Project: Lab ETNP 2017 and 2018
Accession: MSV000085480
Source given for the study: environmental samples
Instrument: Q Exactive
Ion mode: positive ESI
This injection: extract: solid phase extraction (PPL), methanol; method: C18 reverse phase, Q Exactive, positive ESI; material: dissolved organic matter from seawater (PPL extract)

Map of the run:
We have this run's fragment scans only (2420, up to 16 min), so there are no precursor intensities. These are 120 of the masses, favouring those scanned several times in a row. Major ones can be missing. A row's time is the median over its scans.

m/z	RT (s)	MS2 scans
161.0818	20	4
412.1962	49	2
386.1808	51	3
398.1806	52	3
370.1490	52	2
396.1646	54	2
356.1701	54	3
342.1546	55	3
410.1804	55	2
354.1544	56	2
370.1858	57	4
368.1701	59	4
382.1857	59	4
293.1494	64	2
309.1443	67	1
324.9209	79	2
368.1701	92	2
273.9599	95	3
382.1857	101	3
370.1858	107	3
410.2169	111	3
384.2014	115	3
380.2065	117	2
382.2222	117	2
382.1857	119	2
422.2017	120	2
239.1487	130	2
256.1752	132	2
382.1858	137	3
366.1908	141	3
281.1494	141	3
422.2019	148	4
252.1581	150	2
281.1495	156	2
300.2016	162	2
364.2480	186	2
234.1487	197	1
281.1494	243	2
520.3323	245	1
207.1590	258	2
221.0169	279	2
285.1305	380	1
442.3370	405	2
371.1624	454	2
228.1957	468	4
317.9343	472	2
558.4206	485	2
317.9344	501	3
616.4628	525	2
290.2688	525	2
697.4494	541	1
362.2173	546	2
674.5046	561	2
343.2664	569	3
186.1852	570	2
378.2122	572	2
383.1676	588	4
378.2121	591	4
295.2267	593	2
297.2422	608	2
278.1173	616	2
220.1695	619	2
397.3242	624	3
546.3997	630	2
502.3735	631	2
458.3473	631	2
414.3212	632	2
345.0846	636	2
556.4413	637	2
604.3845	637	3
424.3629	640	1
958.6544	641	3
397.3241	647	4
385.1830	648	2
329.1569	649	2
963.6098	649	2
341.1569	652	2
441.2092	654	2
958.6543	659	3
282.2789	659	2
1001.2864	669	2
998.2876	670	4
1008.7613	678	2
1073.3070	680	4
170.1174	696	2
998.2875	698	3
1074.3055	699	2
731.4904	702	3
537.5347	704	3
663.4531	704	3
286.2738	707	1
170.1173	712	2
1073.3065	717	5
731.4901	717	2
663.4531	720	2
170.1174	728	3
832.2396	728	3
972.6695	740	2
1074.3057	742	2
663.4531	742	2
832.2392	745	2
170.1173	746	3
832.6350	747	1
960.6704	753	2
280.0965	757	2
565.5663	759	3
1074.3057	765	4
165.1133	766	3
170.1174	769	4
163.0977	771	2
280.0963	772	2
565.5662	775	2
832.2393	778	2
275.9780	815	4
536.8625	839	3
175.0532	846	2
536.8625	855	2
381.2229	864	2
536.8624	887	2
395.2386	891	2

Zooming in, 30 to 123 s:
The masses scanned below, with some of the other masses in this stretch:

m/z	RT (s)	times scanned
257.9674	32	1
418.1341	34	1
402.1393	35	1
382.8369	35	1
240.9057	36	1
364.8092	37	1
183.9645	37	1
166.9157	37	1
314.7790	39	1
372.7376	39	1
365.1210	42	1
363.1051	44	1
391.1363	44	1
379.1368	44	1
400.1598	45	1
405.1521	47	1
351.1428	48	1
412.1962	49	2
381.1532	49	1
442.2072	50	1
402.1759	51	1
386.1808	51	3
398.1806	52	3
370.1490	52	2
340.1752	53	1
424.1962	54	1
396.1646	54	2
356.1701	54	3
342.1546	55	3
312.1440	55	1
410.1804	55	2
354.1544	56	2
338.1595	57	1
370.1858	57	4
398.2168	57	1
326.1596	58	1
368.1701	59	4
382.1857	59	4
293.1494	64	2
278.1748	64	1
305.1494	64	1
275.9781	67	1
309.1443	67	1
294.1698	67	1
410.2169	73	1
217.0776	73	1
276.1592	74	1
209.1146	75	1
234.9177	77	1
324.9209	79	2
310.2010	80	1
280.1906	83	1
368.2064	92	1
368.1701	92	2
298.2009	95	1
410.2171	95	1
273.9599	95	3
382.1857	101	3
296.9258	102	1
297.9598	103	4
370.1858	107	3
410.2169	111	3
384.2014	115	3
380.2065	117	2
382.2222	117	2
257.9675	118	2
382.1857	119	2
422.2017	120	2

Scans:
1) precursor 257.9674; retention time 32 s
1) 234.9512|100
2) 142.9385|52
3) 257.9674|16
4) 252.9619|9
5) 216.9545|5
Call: Reads as inorganic or metal-containing ion.

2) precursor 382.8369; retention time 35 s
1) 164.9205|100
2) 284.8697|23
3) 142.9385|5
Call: Reads as inorganic or metal-containing ion.

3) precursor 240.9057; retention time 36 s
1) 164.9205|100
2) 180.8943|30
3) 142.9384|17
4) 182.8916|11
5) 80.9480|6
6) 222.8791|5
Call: Reads as inorganic or metal-containing ion.

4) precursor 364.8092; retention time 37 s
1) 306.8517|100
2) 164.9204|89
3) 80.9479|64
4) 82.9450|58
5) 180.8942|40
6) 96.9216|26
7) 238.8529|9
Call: Reads as inorganic or metal-containing ion.

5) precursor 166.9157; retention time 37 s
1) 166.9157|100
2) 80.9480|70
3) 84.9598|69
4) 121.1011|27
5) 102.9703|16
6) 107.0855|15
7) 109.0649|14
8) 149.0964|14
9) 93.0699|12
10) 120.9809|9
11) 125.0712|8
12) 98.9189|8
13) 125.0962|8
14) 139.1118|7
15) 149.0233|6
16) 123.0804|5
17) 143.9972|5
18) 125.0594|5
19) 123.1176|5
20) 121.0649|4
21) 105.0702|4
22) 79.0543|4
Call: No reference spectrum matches. No formula scored well.

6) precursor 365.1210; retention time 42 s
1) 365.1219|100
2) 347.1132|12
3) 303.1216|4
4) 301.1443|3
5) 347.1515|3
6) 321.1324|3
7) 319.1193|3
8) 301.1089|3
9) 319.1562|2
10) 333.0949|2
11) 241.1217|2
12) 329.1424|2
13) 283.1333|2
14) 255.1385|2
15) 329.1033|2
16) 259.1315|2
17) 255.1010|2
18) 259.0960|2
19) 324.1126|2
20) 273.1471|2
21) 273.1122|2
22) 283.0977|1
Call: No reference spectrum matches. No formula scored well. Neutral losses: CH4O to 333.0949, CO2 to 321.1324.

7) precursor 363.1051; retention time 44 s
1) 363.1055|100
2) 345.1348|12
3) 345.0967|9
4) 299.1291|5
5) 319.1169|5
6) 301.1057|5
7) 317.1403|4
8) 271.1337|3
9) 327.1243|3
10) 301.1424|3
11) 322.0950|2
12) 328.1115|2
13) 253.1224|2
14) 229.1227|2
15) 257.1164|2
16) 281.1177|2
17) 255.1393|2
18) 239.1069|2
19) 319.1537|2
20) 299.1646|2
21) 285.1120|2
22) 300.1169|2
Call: Ion formula C16H20NaO8+; adduct and structure open. This ion alone may not settle the call.

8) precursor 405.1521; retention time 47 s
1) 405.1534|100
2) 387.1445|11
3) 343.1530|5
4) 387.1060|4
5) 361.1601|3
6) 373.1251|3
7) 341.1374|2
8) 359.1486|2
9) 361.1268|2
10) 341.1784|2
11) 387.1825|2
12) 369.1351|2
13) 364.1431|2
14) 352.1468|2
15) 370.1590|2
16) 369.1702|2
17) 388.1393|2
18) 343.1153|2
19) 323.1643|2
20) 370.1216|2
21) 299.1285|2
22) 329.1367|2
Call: Ion formula probably C19H26NaO8+.

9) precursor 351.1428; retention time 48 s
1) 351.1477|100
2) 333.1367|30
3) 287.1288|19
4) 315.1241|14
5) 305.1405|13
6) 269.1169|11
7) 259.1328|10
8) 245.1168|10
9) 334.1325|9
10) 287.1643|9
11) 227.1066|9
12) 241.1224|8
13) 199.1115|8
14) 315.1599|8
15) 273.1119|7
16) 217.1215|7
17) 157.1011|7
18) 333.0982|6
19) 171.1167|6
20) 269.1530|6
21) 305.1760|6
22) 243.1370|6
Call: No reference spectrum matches. No formula scored well. Fragments with one fitting formula: 171.1167 C13H15+, 157.1011 C12H13+.

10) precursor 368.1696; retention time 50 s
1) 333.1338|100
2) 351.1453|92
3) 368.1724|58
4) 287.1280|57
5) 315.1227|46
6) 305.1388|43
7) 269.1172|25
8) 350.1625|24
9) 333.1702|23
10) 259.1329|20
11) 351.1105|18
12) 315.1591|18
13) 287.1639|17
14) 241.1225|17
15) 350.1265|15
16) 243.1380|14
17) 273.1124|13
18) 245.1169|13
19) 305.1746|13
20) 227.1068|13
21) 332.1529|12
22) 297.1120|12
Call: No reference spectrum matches. No formula scored well.

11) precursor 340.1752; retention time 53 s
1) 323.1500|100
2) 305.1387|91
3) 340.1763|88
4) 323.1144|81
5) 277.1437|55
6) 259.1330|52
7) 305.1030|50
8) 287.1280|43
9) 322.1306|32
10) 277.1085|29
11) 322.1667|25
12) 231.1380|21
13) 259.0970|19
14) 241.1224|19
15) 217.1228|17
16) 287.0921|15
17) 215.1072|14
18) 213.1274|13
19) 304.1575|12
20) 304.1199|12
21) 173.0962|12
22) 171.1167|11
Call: C17H26NO6+; most likely C17H22O6 as [M+NH4]+. No structure assigned.
Peaks: 340.1763: precursor; 305.1387: C17H21O5+ (loss of H2O + NH3); 287.1280: C17H19O4+ (loss of 2 H2O + NH3); 277.1437: C16H21O4+ (loss of CH5NO2); 259.1330: C16H19O3+; 259.0970: C15H15O4+; 241.1224: C16H17O2+; 231.1380: C15H19O2+; 217.1228: C14H17O2+; 215.1072: C14H15O2+; 213.1274: C15H17O+; 173.0962: C12H13O+; 171.1167: C13H15+

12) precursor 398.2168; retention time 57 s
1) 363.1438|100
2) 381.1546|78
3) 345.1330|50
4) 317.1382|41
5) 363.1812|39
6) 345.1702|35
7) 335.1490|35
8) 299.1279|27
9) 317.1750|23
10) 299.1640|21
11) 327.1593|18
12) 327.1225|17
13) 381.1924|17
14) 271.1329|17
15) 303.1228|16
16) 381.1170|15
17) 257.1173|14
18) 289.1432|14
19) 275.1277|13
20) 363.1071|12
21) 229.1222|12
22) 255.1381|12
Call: C20H32NO7+; most likely C20H28O7 as [M+NH4]+. No structure assigned.

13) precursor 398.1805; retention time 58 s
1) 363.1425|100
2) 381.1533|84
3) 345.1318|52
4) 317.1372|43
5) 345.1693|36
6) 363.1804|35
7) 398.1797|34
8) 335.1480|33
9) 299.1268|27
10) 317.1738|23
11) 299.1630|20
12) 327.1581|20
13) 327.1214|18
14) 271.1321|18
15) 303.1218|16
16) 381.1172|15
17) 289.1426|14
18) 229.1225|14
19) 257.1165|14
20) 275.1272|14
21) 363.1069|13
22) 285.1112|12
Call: C19H28NO8+; most likely C19H24O8 as [M+NH4]+. No structure assigned.

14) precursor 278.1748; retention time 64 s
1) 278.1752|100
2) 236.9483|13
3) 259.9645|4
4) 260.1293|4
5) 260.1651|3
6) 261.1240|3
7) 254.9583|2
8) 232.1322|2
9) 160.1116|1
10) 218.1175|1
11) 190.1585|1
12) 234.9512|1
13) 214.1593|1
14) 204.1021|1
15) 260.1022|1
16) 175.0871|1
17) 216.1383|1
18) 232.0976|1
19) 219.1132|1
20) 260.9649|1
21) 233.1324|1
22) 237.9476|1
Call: Ion formula probably C16H24NO3+.

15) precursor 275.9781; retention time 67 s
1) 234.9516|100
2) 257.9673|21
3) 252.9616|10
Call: Reads as inorganic or metal-containing ion.

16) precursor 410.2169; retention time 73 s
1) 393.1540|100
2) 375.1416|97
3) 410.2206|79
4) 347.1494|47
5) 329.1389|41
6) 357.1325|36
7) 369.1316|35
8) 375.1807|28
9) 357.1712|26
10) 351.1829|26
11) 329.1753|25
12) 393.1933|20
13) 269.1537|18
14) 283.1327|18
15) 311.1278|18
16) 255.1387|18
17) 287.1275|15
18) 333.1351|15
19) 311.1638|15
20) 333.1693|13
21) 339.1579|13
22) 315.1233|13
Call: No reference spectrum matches. No formula scored well. Neutral losses: H2O + NH3 to 375.1807.

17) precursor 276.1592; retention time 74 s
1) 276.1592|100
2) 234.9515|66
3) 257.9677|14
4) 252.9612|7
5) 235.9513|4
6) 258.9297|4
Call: Ion formula probably C16H22NO3+. This spectrum alone may not be enough to confirm it.

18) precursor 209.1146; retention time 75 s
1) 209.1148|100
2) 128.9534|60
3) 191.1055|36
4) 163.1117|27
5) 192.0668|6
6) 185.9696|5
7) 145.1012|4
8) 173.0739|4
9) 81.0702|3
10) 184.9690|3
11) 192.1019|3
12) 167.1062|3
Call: Ion formula probably C10H18NaO3+. This spectrum alone may not be enough to confirm it.

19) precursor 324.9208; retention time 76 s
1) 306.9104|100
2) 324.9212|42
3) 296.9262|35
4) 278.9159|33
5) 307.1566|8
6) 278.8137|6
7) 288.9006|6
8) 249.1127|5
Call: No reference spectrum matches. Candidate ion formulas, none certain: C6H3BrFN4O6+, score 0.96. If right, neutral C6H2BrFN4O6, [M+H]+. Under C6H3BrFN4O6+: peaks explained: 296.9262 C5H3BrFN4O5+, 278.9159 C5HBrFN4O4+. Neutral losses: H2O to 306.9104, CO to 296.9262, CH2O2 to 278.9159.

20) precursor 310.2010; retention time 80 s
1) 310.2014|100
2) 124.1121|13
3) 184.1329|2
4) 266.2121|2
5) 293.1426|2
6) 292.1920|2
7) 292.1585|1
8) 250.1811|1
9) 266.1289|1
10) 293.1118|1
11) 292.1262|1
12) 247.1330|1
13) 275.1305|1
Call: C17H28NO4+; most likely C17H27NO4 as [M+H]+. No structure assigned.
Peaks: 310.2014: precursor; 266.2121: C16H28NO2+ (loss of CO2); 247.1330: C15H19O3+; 184.1329: C10H18NO2+; 124.1121: C8H14N+

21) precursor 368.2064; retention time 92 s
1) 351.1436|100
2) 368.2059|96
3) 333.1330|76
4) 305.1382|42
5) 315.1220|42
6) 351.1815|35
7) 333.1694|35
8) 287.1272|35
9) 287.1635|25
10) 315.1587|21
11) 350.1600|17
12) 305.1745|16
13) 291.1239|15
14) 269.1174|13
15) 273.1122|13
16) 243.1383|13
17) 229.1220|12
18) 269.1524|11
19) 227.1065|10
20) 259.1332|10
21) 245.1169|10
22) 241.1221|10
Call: C19H30NO6+; most likely C19H26O6 as [M+NH4]+. No structure assigned.

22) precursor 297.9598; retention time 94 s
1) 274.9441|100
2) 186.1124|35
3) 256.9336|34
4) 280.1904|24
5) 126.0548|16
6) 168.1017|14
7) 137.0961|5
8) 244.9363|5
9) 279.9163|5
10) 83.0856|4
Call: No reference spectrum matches. No formula scored well.

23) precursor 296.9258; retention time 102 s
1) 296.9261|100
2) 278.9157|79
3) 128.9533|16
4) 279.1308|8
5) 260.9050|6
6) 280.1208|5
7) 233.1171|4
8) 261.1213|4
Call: Reads as inorganic or metal-containing ion.

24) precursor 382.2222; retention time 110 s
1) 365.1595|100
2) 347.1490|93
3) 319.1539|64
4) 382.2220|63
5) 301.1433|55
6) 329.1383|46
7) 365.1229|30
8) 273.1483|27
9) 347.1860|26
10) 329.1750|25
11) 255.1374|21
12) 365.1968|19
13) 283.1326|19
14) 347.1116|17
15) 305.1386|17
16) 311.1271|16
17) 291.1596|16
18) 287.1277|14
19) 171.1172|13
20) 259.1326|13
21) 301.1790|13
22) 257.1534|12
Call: C20H32NO6+; most likely C20H28O6 as [M+NH4]+. No structure assigned.
Peaks: 382.2220: precursor; 347.1860: C20H27O5+ (loss of H2O + NH3); 329.1750: C20H25O4+ (loss of 2 H2O + NH3); 319.1539: C18H23O5+; 305.1386: C17H21O5+; 301.1790: C19H25O3+; 301.1433: C18H21O4+; 291.1596: C17H23O4+ (loss of C3H9NO2); 287.1277: C17H19O4+; 283.1326: C18H19O3+; 273.1483: C17H21O3+; 257.1534: C17H21O2+; 255.1374: C17H19O2+; 171.1172: C13H15+

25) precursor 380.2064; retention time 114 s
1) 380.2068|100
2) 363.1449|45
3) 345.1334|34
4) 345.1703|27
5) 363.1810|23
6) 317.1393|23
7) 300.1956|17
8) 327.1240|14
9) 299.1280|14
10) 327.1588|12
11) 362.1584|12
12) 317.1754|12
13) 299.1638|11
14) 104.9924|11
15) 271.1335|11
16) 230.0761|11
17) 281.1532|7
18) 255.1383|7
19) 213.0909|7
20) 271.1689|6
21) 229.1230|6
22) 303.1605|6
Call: Ion formula C20H30NO6+; adduct and structure open.

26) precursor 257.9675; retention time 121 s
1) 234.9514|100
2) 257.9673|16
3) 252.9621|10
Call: Reads as inorganic or metal-containing ion.

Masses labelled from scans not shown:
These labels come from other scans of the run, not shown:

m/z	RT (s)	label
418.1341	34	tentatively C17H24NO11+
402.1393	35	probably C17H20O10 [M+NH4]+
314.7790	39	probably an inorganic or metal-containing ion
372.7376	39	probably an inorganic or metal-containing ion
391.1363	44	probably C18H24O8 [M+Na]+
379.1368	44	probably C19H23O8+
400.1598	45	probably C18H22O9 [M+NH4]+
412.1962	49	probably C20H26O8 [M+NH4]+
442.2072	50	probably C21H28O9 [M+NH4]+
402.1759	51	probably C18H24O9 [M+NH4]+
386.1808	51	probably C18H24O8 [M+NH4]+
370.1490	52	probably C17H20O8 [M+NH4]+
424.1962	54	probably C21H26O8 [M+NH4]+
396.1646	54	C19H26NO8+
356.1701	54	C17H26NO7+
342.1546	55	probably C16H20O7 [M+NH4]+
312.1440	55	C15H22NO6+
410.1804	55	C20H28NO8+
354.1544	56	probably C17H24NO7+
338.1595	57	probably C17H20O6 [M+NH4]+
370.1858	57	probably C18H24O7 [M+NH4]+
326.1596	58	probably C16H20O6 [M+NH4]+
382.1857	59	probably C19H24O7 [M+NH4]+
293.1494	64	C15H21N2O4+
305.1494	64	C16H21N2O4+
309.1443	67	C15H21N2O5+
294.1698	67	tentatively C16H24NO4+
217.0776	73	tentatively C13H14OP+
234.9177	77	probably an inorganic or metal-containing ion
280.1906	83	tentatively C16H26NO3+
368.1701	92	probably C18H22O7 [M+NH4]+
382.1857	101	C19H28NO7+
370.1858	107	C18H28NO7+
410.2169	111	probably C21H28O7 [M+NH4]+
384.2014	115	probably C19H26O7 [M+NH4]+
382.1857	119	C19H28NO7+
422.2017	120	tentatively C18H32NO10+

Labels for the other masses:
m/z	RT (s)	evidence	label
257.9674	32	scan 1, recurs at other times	probably an inorganic or metal-containing ion (perhaps background, or a peak's tail)
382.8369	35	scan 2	probably an inorganic or metal-containing ion
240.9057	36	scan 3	probably an inorganic or metal-containing ion
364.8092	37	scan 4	probably an inorganic or metal-containing ion
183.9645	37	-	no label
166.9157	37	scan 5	no label
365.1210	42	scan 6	no label
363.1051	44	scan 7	probably C16H20NaO8+
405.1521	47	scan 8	tentatively C19H26NaO8+
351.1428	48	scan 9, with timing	probably [M+H-H2O]+ of the molecule that gives 386.1808 (C18H24O8)
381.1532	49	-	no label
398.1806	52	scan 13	probably C19H24O8 [M+NH4]+
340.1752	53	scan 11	probably C17H22O6 [M+NH4]+
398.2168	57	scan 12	probably C20H28O7 [M+NH4]+
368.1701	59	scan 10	no label
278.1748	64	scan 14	tentatively C16H24NO3+
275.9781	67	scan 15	probably an inorganic or metal-containing ion
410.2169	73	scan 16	no label
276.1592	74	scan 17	tentatively C16H22NO3+
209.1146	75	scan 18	tentatively C10H18NaO3+
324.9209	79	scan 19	no label
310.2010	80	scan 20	probably C17H27NO4 [M+H]+
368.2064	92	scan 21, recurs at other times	probably C19H26O6 [M+NH4]+ (perhaps background, or a peak's tail)
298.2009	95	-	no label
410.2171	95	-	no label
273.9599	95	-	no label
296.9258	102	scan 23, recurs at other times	probably an inorganic or metal-containing ion (perhaps background, or a peak's tail)
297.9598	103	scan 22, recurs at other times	no label (perhaps background, or a peak's tail)
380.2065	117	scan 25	probably C20H30NO6+
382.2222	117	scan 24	probably C20H28O6 [M+NH4]+
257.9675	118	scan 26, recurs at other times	probably an inorganic or metal-containing ion (perhaps background, or a peak's tail)

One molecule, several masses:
- At 51 s, 2 masses probably come from one molecule, C18H24O8: 386.1808 [M+NH4]+ and 351.1428 [M+H-H2O]+.